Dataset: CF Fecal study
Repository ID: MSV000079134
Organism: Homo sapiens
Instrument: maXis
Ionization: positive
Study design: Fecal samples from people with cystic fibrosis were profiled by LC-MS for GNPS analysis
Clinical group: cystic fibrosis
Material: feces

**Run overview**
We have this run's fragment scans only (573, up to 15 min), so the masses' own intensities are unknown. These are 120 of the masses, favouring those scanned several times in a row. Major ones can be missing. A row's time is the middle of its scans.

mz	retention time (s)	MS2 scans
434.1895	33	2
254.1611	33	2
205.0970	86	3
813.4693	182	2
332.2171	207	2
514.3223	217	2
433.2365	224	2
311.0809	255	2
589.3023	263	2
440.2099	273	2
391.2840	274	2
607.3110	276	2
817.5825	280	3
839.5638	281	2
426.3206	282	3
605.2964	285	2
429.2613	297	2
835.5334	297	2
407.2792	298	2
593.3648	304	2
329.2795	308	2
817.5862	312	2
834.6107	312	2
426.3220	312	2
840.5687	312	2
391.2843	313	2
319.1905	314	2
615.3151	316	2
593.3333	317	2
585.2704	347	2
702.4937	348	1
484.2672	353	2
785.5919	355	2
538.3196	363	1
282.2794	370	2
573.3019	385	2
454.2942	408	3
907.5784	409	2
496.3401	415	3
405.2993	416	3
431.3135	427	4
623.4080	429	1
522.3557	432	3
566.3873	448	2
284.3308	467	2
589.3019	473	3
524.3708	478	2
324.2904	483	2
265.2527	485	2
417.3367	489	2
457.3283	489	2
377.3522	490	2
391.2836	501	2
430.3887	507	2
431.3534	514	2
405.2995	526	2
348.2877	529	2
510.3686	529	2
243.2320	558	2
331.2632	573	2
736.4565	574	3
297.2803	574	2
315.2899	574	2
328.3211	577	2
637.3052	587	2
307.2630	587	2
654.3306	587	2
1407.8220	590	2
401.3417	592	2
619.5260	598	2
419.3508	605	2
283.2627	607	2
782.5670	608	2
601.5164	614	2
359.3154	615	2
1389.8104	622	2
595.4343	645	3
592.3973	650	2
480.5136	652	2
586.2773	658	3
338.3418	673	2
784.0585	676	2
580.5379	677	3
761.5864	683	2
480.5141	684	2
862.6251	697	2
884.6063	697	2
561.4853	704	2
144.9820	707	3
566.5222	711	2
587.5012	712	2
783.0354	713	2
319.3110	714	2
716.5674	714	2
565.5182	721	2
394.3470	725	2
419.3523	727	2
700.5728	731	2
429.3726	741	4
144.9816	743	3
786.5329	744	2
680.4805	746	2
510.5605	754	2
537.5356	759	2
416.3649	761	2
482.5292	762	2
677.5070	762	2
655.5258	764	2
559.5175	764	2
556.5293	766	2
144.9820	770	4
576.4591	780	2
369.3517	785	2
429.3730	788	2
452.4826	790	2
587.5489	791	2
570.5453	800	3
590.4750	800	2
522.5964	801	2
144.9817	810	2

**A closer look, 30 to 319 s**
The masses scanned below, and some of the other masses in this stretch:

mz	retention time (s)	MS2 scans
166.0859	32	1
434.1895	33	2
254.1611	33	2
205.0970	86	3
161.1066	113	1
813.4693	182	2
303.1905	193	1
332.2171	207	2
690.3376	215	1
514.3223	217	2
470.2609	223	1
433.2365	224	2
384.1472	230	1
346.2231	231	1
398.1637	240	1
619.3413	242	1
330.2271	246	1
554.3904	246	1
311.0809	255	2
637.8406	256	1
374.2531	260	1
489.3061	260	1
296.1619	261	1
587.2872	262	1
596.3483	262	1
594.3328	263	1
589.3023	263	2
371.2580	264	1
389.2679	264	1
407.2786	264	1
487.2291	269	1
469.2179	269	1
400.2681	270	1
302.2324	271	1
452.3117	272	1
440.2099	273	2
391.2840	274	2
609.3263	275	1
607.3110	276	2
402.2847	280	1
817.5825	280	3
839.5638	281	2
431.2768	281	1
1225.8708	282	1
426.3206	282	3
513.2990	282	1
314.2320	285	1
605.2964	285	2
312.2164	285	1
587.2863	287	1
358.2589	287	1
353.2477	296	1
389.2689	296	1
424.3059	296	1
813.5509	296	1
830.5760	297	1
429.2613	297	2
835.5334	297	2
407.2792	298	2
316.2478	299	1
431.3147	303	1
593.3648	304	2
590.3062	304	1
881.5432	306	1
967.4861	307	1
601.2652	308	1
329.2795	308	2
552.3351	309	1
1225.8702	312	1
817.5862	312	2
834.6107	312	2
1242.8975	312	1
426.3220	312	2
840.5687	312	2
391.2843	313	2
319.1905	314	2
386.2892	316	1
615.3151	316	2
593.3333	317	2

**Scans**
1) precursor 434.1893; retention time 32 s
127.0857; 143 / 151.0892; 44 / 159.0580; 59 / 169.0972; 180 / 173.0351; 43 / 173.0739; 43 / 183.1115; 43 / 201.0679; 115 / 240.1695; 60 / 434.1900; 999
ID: Not annotated.

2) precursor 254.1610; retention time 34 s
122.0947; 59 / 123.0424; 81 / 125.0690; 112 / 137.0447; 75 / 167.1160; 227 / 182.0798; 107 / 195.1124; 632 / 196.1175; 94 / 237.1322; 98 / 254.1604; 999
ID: [M+H]+ of C11H19N5O2; a weak lead is Verpacamide A, NC(N)=NCCCC1NC(=O)C2CCCN2C1=O or something close to it. A better scan would help confirm this. Confidence 0.62.
Fragment ions: 123.0424: C5H5N3O+• | 137.0447: C5H5N4O+ (loss of C6H15NO) | 167.1160: C7H13N5+• | 182.0798: C7H10N4O2+• | 195.1124: C10H15N2O2+ (loss of CH5N3) | 254.1604: precursor

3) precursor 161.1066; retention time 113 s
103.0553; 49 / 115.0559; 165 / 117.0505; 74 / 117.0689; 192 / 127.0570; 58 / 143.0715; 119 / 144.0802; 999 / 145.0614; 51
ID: Likely Tryptamine, NCCc1c[nH]c2ccccc12 (C10H12N2, [M+H]+). Confidence 0.81.
Structure candidates for C10H12N2 [M+H]+, most likely first: Tryptamine, NCCc1c[nH]c2ccccc12 (81%) | none of these (19%)
Fragment ions: 117.0689: C9H9+ (loss of CH4N2) | 144.0802: C10H10N+ (loss of NH3)

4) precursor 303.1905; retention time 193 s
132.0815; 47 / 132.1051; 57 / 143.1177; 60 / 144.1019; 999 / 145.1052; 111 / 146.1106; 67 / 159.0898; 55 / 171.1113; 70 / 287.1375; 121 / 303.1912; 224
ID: Ion formula C14H27N2O5+; adduct and structure open. A better scan would help confirm this. Confidence 0.90.
Fragment ions: 132.0815: C9H10N+ | 143.1177: C7H15N2O+ (loss of C7H12O4) | 144.1019: C7H14NO2+ (loss of C7H13NO3) | 303.1912: precursor

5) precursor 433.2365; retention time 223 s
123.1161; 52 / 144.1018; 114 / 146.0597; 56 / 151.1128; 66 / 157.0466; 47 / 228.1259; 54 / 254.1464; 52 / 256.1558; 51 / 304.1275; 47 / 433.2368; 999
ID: Fragments with one fitting formula: 144.1018 C7H14NO2+, 123.1161 C9H15+.

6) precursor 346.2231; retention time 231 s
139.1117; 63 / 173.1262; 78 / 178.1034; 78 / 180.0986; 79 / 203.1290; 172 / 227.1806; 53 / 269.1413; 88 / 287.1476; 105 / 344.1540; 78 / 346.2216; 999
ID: Ion formula C17H32NO6+; adduct and structure open. A better scan would help confirm this.

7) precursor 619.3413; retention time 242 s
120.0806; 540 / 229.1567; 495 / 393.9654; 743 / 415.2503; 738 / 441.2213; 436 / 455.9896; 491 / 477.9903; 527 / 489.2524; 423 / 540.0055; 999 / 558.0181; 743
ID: Best ion formula, uncertain: C30H47N6O8+. A better scan would help confirm this.

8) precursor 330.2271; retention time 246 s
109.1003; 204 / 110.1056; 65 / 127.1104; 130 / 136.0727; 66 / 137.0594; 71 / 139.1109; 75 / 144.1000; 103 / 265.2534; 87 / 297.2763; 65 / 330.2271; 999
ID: Best ion formula, uncertain: C17H32NO5+. A better scan would help confirm this.

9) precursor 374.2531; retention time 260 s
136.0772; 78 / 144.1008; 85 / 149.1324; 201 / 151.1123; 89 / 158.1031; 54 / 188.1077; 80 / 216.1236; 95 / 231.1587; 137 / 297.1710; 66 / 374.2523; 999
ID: Candidate ion formulas, none certain: C19H36NO6+, score 0.68. If C19H36NO6+: fragments: 231.1587 C12H23O4+, 216.1236 C10H18NO4+, 188.1077 C12H14NO+, 151.1123 C10H15O+, 149.1324 C11H17+, 144.1008 C7H14NO2+.

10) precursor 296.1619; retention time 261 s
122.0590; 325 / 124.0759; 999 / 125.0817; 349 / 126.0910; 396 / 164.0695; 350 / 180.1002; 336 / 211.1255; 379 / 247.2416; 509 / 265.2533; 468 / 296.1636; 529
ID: Fragments with one fitting formula: 124.0759 C7H10NO+.

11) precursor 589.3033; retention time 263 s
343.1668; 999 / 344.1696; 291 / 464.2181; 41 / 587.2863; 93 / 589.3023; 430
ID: [M+H]+ of C33H40N4O6; best candidate, uncertain: C=CC1=C(C)C(CC2=NC(=Cc3[nH]c(CC4NC(=O)C(C)=C4CC)c(C)c3CCC(=O)O)C(CCC(=O)O)=C2C)NC1=O. Confidence 0.59.
Structure candidates for C33H40N4O6 [M+H]+, most likely first: C=CC1=C(C)C(CC2=NC(=Cc3[nH]c(CC4NC(=O)C(C)=C4CC)c(C)c3CCC(=O)O)C(CCC(=O)O)=C2C)NC1=O (59%) | none of these (41%)
Fragment ions: 464.2181: C26H30N3O5+ (loss of C7H11NO) | 589.3023: precursor

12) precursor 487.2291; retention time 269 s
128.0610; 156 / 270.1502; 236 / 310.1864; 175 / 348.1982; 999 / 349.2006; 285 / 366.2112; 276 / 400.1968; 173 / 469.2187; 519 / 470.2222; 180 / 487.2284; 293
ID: Neutral losses: H2O to 469.2187. Candidate ion formulas, none certain: C23H39N2O5S2+, score 0.08.

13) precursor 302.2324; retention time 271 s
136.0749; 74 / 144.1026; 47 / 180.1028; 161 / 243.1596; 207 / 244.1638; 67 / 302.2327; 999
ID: Best ion formula, uncertain: C16H32NO4+. Confidence 0.82.
Structure candidates for C16H31NO4 [M+H]+, most likely first: O-2,6-dimethylheptanoyl-(R)-carnitine, CC(C)CCCC(C)C(=O)OC(CC(=O)[O-])C[N+](C)(C)C (33%) | none of these (67%)
Fragment ions: 136.0749: C8H10NO+ | 144.1026: C7H14NO2+ (loss of C9H18O2) | 243.1596: C13H23O4+ (loss of C3H9N) | 302.2327: precursor

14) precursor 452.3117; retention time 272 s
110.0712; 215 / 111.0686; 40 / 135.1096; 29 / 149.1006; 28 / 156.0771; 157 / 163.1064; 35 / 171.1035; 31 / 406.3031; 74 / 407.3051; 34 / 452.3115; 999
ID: Ion formula C24H42N3O5+; adduct and structure open. A better scan would help confirm this. Confidence 0.95.
Structure candidates for C24H41N3O5 [M+H]+, most likely first: O=C(O)CCCCCCCCCCCCCCCCC(=O)NC(Cc1cnc[nH]1)C(=O)O (in silico) (10%) | none of these (90%)
Fragment ions: 110.0712: C5H8N3+ | 156.0771: C6H10N3O2+ | 163.1064: C6H15N2O3+ | 171.1035: C12H13N+• | 452.3115: precursor

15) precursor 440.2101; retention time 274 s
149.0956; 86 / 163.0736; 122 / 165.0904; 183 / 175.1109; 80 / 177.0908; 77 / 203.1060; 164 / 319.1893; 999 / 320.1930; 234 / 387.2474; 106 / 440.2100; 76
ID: Ion formula C22H34NO6S+; adduct and structure open. Confidence 0.92.
Fragment ions: 149.0956: C10H13O+ | 165.0904: C10H13O2+ | 175.1109: C12H15O+ | 177.0908: C11H13O2+ | 203.1060: C13H15O2+ | 319.1893: C19H27O4+ (loss of C3H7NO2S) | 440.2100: precursor

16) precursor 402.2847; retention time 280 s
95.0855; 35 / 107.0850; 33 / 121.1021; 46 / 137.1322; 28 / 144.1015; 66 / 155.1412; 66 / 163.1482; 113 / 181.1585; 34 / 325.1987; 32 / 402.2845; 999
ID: Fragments with one fitting formula: 163.1482 C12H19+, 137.1322 C10H17+, 107.0850 C8H11+, 95.0855 C7H11+.

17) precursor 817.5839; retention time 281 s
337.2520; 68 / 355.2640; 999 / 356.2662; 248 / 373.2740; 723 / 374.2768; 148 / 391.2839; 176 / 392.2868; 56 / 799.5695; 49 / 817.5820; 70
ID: Ion formula C48H81O10+; adduct and structure open. Confidence 1.00.
Fragment ions: 337.2520: C24H33O+ | 355.2640: C24H35O2+ | 373.2740: C24H37O3+ | 391.2839: C24H39O4+ | 799.5695: C48H79O9+ (loss of H2O) | 817.5820: precursor

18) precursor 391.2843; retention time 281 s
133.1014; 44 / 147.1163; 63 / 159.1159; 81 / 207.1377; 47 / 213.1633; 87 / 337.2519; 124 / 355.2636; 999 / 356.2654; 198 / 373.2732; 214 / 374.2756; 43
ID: Ion formula C24H39O4+; adduct and structure open. Confidence 1.00.
Fragment ions: 133.1014: C10H13+ | 147.1163: C11H15+ | 159.1159: C12H15+ | 207.1377: C13H19O2+ (loss of C11H20O2) | 213.1633: C16H21+ (loss of C8H18O4) | 337.2519: C24H33O+ (loss of 3 H2O) | 355.2636: C24H35O2+ (loss of 2 H2O) | 373.2732: C24H37O3+ (loss of H2O)

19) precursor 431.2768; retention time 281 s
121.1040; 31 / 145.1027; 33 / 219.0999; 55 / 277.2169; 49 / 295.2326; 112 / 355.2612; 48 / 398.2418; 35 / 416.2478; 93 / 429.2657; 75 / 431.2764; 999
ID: Best ion formula, uncertain: C24H40NaO5+. A better scan would help confirm this.

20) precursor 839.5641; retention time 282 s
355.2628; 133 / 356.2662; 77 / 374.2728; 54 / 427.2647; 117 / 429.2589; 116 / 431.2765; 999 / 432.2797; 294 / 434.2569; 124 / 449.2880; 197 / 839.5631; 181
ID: Ion formula C48H80NaO10+; adduct and structure open. Confidence 1.00.
Fragment ions: 355.2628: C24H35O2+ | 839.5631: precursor

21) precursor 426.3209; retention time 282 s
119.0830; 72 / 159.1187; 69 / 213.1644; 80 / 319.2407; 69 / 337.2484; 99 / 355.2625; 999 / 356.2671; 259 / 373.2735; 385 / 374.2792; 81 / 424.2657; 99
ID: cholic acid, CC(CCC(=O)O)C1CCC2C3C(O)CC4CC(O)CCC4(C)C3CC(O)C12C or a close isomer (C24H40O5, [M+NH4]+). Confidence 0.95.
Structure candidates for C24H40O5 [M+NH4]+, most likely first: cholic acid, CC(CCC(=O)O)C1CCC2C3C(O)CC4CC(O)CCC4(C)C3CC(O)C12C (43%) | Muricholic acid, CC(CCC(=O)O)C1CCC2C3C(O)C(O)C4CC(O)CCC4(C)C3CCC12C (10%) | CC(CCC(=O)O)C1C(O)CC2C3C(O)CC4CCCCC4(C)C3CC(O)C21C (7%) | CC(CCC(=O)O)C1CC(O)C2C3CCC4CC(O)CCC4(C)C3C(O)CC12C (5%) | 1,3,12-Trihydroxycholan-24-oic acid, CC(CCC(=O)O)C1CCC2C3CCC4CC(O)CC(O)C4(C)C3CC(O)C12C (4%) | none of these (31%)
Fragment ions: 213.1644: C16H21+ | 355.2625: C24H35O2+ | 373.2735: C24H37O3+ (loss of 2 H2O + NH3)

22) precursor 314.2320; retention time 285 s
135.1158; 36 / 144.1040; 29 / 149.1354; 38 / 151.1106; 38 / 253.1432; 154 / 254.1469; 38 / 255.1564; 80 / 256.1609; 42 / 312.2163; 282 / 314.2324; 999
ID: Ion formula C17H32NO4+; adduct and structure open. A better scan would help confirm this.

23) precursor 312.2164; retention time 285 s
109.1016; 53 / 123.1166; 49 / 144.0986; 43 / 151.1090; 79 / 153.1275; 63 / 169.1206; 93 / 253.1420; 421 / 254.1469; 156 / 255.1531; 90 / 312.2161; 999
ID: Best ion formula, uncertain: C17H30NO4+. A better scan would help confirm this. Confidence 0.73.
Fragment ions: 109.1016: C8H13+ | 123.1166: C9H15+ (loss of C8H15NO4) | 153.1275: C10H17O+ (loss of C7H13NO3) | 253.1420: C14H21O4+ (loss of C3H9N) | 312.2161: precursor

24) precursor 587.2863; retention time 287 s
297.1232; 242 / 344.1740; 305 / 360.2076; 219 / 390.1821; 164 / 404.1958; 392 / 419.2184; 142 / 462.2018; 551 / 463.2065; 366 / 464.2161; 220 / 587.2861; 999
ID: Likely formula C33H38N4O6 ([M+H]+, ion C33H39N4O6+). Confidence 0.89.
Structure candidates for C33H38N4O6 [M+H]+, most likely first: C=CC1=C(C)C(=O)NC1=CC1=NC(=Cc2[nH]c(CC3NC(=O)C(CC)=C3C)c(C)c2CCC(=O)O)C(CCC(=O)O)=C1C (in silico) (12%) | none of these (88%)
Fragment ions: 297.1232: C17H17N2O3+ | 344.1740: C22H22N3O+ | 404.1958: C24H26N3O3+ (loss of C9H13NO3) | 462.2018: C26H28N3O5+ (loss of C7H11NO) | 463.2065: C26H29N3O5+• | 464.2161: C26H30N3O5+ (loss of C7H9NO) | 587.2861: precursor

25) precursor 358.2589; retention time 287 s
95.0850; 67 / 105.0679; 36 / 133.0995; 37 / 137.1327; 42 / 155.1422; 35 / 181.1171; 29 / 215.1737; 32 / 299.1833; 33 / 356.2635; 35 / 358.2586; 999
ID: Best ion formula, uncertain: C19H36NO5+.

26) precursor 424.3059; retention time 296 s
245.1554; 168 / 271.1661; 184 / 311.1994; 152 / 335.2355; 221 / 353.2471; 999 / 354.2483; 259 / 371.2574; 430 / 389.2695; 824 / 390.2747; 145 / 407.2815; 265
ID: [M+NH4]+ of C24H38O5; probably 3-alpha-7-beta-12-keto, CC(CCC(=O)O)C1CCC2C3C(O)CC4CC(O)CCC4(C)C3CC(=O)C12C or a near isomer. Confidence 0.87.
Structure candidates for C24H38O5 [M+NH4]+, most likely first: 3-alpha-7-beta-12-keto, CC(CCC(=O)O)C1CCC2C3C(O)CC4CC(O)CCC4(C)C3CC(=O)C12C (48%) | 3alpha,12beta-Dihydroxy-11-oxo-5beta-cholan-24-oic Acid, CC(CCC(=O)O)C1CCC2C3CCC4CC(O)CCC4(C)C3C(=O)C(O)C12C (3%) | none of these (49%)
Fragment ions: 311.1994: C21H27O2+ | 335.2355: C24H31O+ | 353.2471: C24H33O2+ | 371.2574: C24H35O3+ (loss of 2 H2O + NH3) | 389.2695: C24H37O4+ (loss of H2O + NH3)

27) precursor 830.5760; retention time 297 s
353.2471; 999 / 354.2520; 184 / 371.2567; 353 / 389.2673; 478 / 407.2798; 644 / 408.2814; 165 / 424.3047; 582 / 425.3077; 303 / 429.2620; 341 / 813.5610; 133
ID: Appears at about the same time as scan 26, and together they fit one molecule, C24H38O5, as [M+NH4]+ there and [2M+NH4]+ here. So this ion is probably C48H80NO10+.
Fragment ions: 353.2471: C24H33O2+ | 371.2567: C24H35O3+ | 389.2673: C24H37O4+ | 407.2798: C24H39O5+ | 424.3047: C24H42NO5+ | 429.2620: C26H37O5+

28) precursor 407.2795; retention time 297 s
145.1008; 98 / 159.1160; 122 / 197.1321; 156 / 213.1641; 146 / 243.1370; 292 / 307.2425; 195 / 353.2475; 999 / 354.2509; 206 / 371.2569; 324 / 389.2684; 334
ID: Comes out with scan 26, and the two masses fit one molecule, C24H38O5, as [M+NH4]+ there and [M+H]+ here. Tentative: 3-alpha-7-beta-12-keto (C24H38O5, [M+H]+), CC(CCC(=O)O)C1CCC2C3C(O)CC4CC(O)CCC4(C)C3CC(=O)C12C, or a close isomer.
Fragment ions: 145.1008: C11H13+ | 159.1160: C12H15+ | 197.1321: C15H17+ | 213.1641: C16H21+ (loss of C8H18O5) | 307.2425: C23H31+ | 353.2475: C24H33O2+ (loss of 3 H2O) | 389.2684: C24H37O4+ (loss of H2O)

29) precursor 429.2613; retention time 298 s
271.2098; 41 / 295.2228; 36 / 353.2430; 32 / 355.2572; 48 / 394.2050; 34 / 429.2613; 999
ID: Appears at about the same time as scan 26, and the two masses fit one molecule, C24H38O5, as [M+NH4]+ there and [M+Na]+ here. That would make the ion C24H38NaO5+.

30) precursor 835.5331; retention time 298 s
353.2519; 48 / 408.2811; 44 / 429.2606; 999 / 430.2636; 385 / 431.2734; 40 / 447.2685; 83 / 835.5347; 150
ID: Elutes with scan 26, and together they fit one molecule, C24H38O5, as [M+NH4]+ there and [2M+Na]+ here. That would make the ion C48H76NaO10+.
Fragment ions: 353.2519: C17H37O7+ | 835.5347: precursor

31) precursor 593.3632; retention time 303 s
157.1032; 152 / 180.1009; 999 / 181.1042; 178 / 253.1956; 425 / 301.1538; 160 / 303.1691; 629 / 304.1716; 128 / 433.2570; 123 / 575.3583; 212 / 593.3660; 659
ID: Unassigned.

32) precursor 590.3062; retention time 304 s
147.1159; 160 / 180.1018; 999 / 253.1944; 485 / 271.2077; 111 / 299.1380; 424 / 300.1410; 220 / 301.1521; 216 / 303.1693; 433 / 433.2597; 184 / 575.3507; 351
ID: Best ion formula, uncertain: C33H41N4O6+. What was isolated is the M+1 isotope of that ion. Confidence 0.58.

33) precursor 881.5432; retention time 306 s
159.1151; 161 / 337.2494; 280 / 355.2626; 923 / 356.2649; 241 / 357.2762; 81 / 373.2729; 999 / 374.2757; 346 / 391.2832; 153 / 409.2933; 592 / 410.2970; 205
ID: Best ion formula, uncertain: C49H78NaO12+. This ion alone may not settle the call. Confidence 0.53.
Fragment ions: 337.2494: C22H34NaO+ | 355.2626: C24H35O2+ | 373.2729: C24H37O3+

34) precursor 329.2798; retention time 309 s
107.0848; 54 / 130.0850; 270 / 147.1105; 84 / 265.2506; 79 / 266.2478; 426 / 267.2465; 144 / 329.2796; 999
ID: Likely formula C18H36N2O3 ([M+H]+, ion C18H37N2O3+). Confidence 0.96.
Structure candidates for C18H36N2O3 [M+H]+, most likely first: Lauroyl Lysine, CCCCCCCCCCCC(=O)NCCCCC(N)C(=O)O (22%) | Lys-C12:0, CCCCCCCCCCCC(=O)NC(CCCCN)C(=O)O (9%) | none of these (69%)
Fragment ions: 107.0848: C8H11+ | 130.0850: C6H12NO2+ (loss of C12H25NO) | 266.2478: C17H32NO+ (loss of CH5NO2) | 329.2796: precursor

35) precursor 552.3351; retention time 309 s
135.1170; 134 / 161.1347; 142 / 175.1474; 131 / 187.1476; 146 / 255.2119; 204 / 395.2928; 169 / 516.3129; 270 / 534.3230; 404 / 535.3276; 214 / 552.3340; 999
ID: Best ion formula, uncertain: C30H50NO6S+. Confidence 0.56.
Fragment ions: 135.1170: C10H15+ | 161.1347: C9H21S+ | 175.1474: C13H19+ | 187.1476: C14H19+ | 395.2928: C27H39O2+ | 516.3129: C30H46NO4S+ (loss of 2 H2O) | 534.3230: C30H48NO5S+ (loss of H2O) | 552.3340: precursor

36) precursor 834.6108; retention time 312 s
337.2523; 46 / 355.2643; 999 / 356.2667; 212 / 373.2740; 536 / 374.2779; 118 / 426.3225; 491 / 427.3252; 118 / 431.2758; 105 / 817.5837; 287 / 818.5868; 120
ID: Ion formula C48H84NO10+; adduct and structure open. Confidence 0.97. Likely class: Steroids and steroid derivatives.
Fragment ions: 337.2523: C24H33O+ | 355.2643: C24H35O2+ | 373.2740: C24H37O3+ | 426.3225: C24H44NO5+ | 431.2758: C26H39O5+ | 817.5837: C48H81O10+ (loss of NH3)

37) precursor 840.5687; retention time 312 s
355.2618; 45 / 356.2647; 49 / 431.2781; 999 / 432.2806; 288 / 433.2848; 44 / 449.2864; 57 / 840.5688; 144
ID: Best ion formula, uncertain: C48H80NaO10+. What was isolated is the M+1 isotope of that ion. Confidence 0.58.

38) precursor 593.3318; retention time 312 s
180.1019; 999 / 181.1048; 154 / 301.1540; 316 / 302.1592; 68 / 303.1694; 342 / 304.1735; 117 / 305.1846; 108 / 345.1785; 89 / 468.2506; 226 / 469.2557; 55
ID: Likely formula C33H44N4O6 ([M+H]+, ion C33H45N4O6+). Confidence 0.95. Likely class: Tetrapyrroles and derivatives.
Structure candidates for C33H44N4O6 [M+H]+, most likely first: Urobilinogen, CCC1=C(C)C(Cc2[nH]c(Cc3[nH]c(CC4NC(=O)C(C)=C4CC)c(C)c3CCC(=O)O)c(CCC(=O)O)c2C)NC1=O (47%) | CCC1=C(C)C(Cc2[nH]c(Cc3[nH]c(CC4NC(=O)C(CC)=C4C)c(C)c3CCC(=O)O)c(CCC(=O)O)c2C)NC1=O (14%) | none of these (39%)
Fragment ions: 180.1019: C10H14NO2+ | 301.1540: C17H21N2O3+ | 303.1694: C17H23N2O3+ | 305.1846: C17H25N2O3+ | 345.1785: C19H25N2O4+

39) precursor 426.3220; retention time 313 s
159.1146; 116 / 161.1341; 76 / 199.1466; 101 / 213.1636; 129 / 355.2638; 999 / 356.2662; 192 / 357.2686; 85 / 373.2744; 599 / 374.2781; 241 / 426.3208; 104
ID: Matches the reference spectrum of cholic acid. Formula C24H40O5, ion [M+NH4]+, structure CC(CCC(=O)O)C1CCC2C3C(O)CC4CC(O)CCC4(C)C3CC(O)C12C.
Fragment ions: 199.1466: C15H19+ | 213.1636: C16H21+ | 355.2638: C24H35O2+ | 373.2744: C24H37O3+ (loss of 2 H2O + NH3) | 426.3208: precursor

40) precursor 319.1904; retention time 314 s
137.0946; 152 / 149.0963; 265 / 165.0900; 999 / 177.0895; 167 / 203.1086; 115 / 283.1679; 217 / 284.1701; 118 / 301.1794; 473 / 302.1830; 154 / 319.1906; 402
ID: Likely formula C19H26O4 ([M+H]+, ion C19H27O4+). A better scan would help confirm this. Confidence 0.84.
Structure candidates for C19H26O4 [M+H]+, most likely first: Cc1c(C)c2c(c(C)c1O)C=CC(C)(CCCC(C)C(=O)O)O2 (in silico) (10%) | none of these (90%)
Fragment ions: 149.0963: C10H13O+ (loss of C9H14O3) | 165.0900: C10H13O2+ (loss of C9H14O2) | 283.1679: C19H23O2+ (loss of 2 H2O) | 301.1794: C19H25O3+ (loss of H2O) | 319.1906: precursor

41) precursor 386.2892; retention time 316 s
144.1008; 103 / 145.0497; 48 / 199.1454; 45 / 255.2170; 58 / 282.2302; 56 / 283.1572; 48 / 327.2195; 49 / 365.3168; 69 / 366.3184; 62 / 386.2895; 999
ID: Best ion formula, uncertain: C21H40NO5+. A better scan would help confirm this.

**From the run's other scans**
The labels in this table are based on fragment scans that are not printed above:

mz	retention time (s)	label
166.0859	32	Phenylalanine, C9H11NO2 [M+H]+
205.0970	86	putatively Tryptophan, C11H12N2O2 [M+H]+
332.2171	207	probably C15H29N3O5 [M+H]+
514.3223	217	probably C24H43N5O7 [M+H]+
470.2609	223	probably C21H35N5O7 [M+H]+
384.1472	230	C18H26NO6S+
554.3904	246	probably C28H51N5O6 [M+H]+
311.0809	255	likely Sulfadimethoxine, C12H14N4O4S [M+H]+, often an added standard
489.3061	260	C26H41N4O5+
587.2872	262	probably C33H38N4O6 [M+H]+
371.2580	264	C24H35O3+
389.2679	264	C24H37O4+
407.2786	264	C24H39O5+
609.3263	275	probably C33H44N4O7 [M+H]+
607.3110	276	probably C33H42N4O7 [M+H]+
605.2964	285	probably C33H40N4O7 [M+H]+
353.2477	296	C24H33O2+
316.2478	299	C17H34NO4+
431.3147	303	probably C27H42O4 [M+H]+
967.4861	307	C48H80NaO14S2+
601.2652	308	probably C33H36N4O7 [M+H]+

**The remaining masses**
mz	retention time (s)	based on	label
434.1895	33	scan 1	unknown
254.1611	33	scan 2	tentatively Verpacamide A or an isomer, C11H19N5O2 [M+H]+
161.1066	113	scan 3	likely Tryptamine, C10H12N2 [M+H]+
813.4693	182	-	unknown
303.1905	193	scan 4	probably C14H27N2O5+
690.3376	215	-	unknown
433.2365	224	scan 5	unknown
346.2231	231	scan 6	probably C17H32NO6+
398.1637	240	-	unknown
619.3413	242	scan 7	tentatively C30H47N6O8+
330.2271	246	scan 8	tentatively C17H32NO5+
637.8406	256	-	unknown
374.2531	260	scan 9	unknown
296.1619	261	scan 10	unknown
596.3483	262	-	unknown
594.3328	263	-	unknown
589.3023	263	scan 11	tentatively C=CC1=C(C)C(CC2=NC(=Cc3[nH]c(CC4NC(=O)C(C)=C4CC)c(C)c3CCC(=O)O)C(CCC(=O)O)=C2C)NC1=O, C33H40N4O6 [M+H]+
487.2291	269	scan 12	unknown
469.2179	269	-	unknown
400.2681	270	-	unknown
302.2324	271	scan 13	tentatively C16H32NO4+
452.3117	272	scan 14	probably C24H42N3O5+
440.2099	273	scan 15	C22H34NO6S+
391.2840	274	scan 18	C24H39O4+
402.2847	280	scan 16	unknown
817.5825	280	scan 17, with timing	probably [2M+H]+ of the molecule that gives 426.3206 (cholic acid or an isomer)
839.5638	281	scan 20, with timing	probably [2M+Na]+ of the molecule that gives 426.3206 (cholic acid or an isomer)
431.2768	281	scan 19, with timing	probably [M+Na]+ of the molecule that gives 426.3206 (cholic acid or an isomer)
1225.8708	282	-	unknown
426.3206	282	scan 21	cholic acid or an isomer, C24H40O5 [M+NH4]+
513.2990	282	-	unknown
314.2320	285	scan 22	probably C17H32NO4+
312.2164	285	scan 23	tentatively C17H30NO4+
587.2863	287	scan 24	probably C33H38N4O6 [M+H]+
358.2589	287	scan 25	tentatively C19H36NO5+
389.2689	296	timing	probably [M+H-H2O]+ of the molecule that gives 424.3059 (likely 3-alpha-7-beta-12-keto or an isomer)
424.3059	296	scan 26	likely 3-alpha-7-beta-12-keto or an isomer, C24H38O5 [M+NH4]+
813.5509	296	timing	probably [2M+H]+ of the molecule that gives 424.3059 (likely 3-alpha-7-beta-12-keto or an isomer)
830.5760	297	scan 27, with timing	probably [2M+NH4]+ of the molecule that gives 424.3059 (likely 3-alpha-7-beta-12-keto or an isomer)
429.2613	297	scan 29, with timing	probably [M+Na]+ of the molecule that gives 424.3059 (likely 3-alpha-7-beta-12-keto or an isomer)
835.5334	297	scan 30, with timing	probably [2M+Na]+ of the molecule that gives 424.3059 (likely 3-alpha-7-beta-12-keto or an isomer)
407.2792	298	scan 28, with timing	probably [M+H]+ of the molecule that gives 424.3059 (likely 3-alpha-7-beta-12-keto or an isomer)
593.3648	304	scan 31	unknown
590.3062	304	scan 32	perhaps an isotope peak of C33H41N4O6+
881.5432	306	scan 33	tentatively C49H78NaO12+
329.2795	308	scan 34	probably C18H36N2O3 [M+H]+
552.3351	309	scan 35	tentatively C30H50NO6S+
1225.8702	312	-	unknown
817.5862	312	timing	probably [2M+H]+ of the molecule that gives 426.3220 (putatively cholic acid)
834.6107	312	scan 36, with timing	probably [2M+NH4]+ of the molecule that gives 426.3220 (putatively cholic acid)
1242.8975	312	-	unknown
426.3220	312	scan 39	putatively cholic acid, C24H40O5 [M+NH4]+
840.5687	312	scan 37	perhaps an isotope peak of C48H80NaO10+
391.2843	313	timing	probably [M+H-H2O]+ of the molecule that gives 426.3220 (putatively cholic acid)
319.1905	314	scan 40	probably C19H26O4 [M+H]+
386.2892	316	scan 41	tentatively C21H40NO5+
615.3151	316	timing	probably [M+Na]+ of the molecule that gives 593.3333 (C33H44N4O6)
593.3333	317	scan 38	probably C33H44N4O6 [M+H]+

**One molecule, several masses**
- At 282 s, 4 masses probably come from one molecule, cholic acid or an isomer (C24H40O5): 426.3206 [M+NH4]+, 431.2768 [M+Na]+, 817.5825 [2M+H]+ and 839.5638 [2M+Na]+.
- At 296 s, 7 masses probably come from one molecule, likely 3-alpha-7-beta-12-keto or an isomer (C24H38O5): 424.3059 [M+NH4]+, 407.2792 [M+H]+, 429.2613 [M+Na]+, 389.2689 [M+H-H2O]+, 813.5509 [2M+H]+, 835.5334 [2M+Na]+ and 830.5760 [2M+NH4]+.
- At 312 s, 4 masses probably come from one molecule, putatively cholic acid (C24H40O5): 426.3220 [M+NH4]+, 391.2843 [M+H-H2O]+, 817.5862 [2M+H]+ and 834.6107 [2M+NH4]+.
- At 317 s, 2 masses probably come from one molecule, C33H44N4O6: 593.3333 [M+H]+ and 615.3151 [M+Na]+.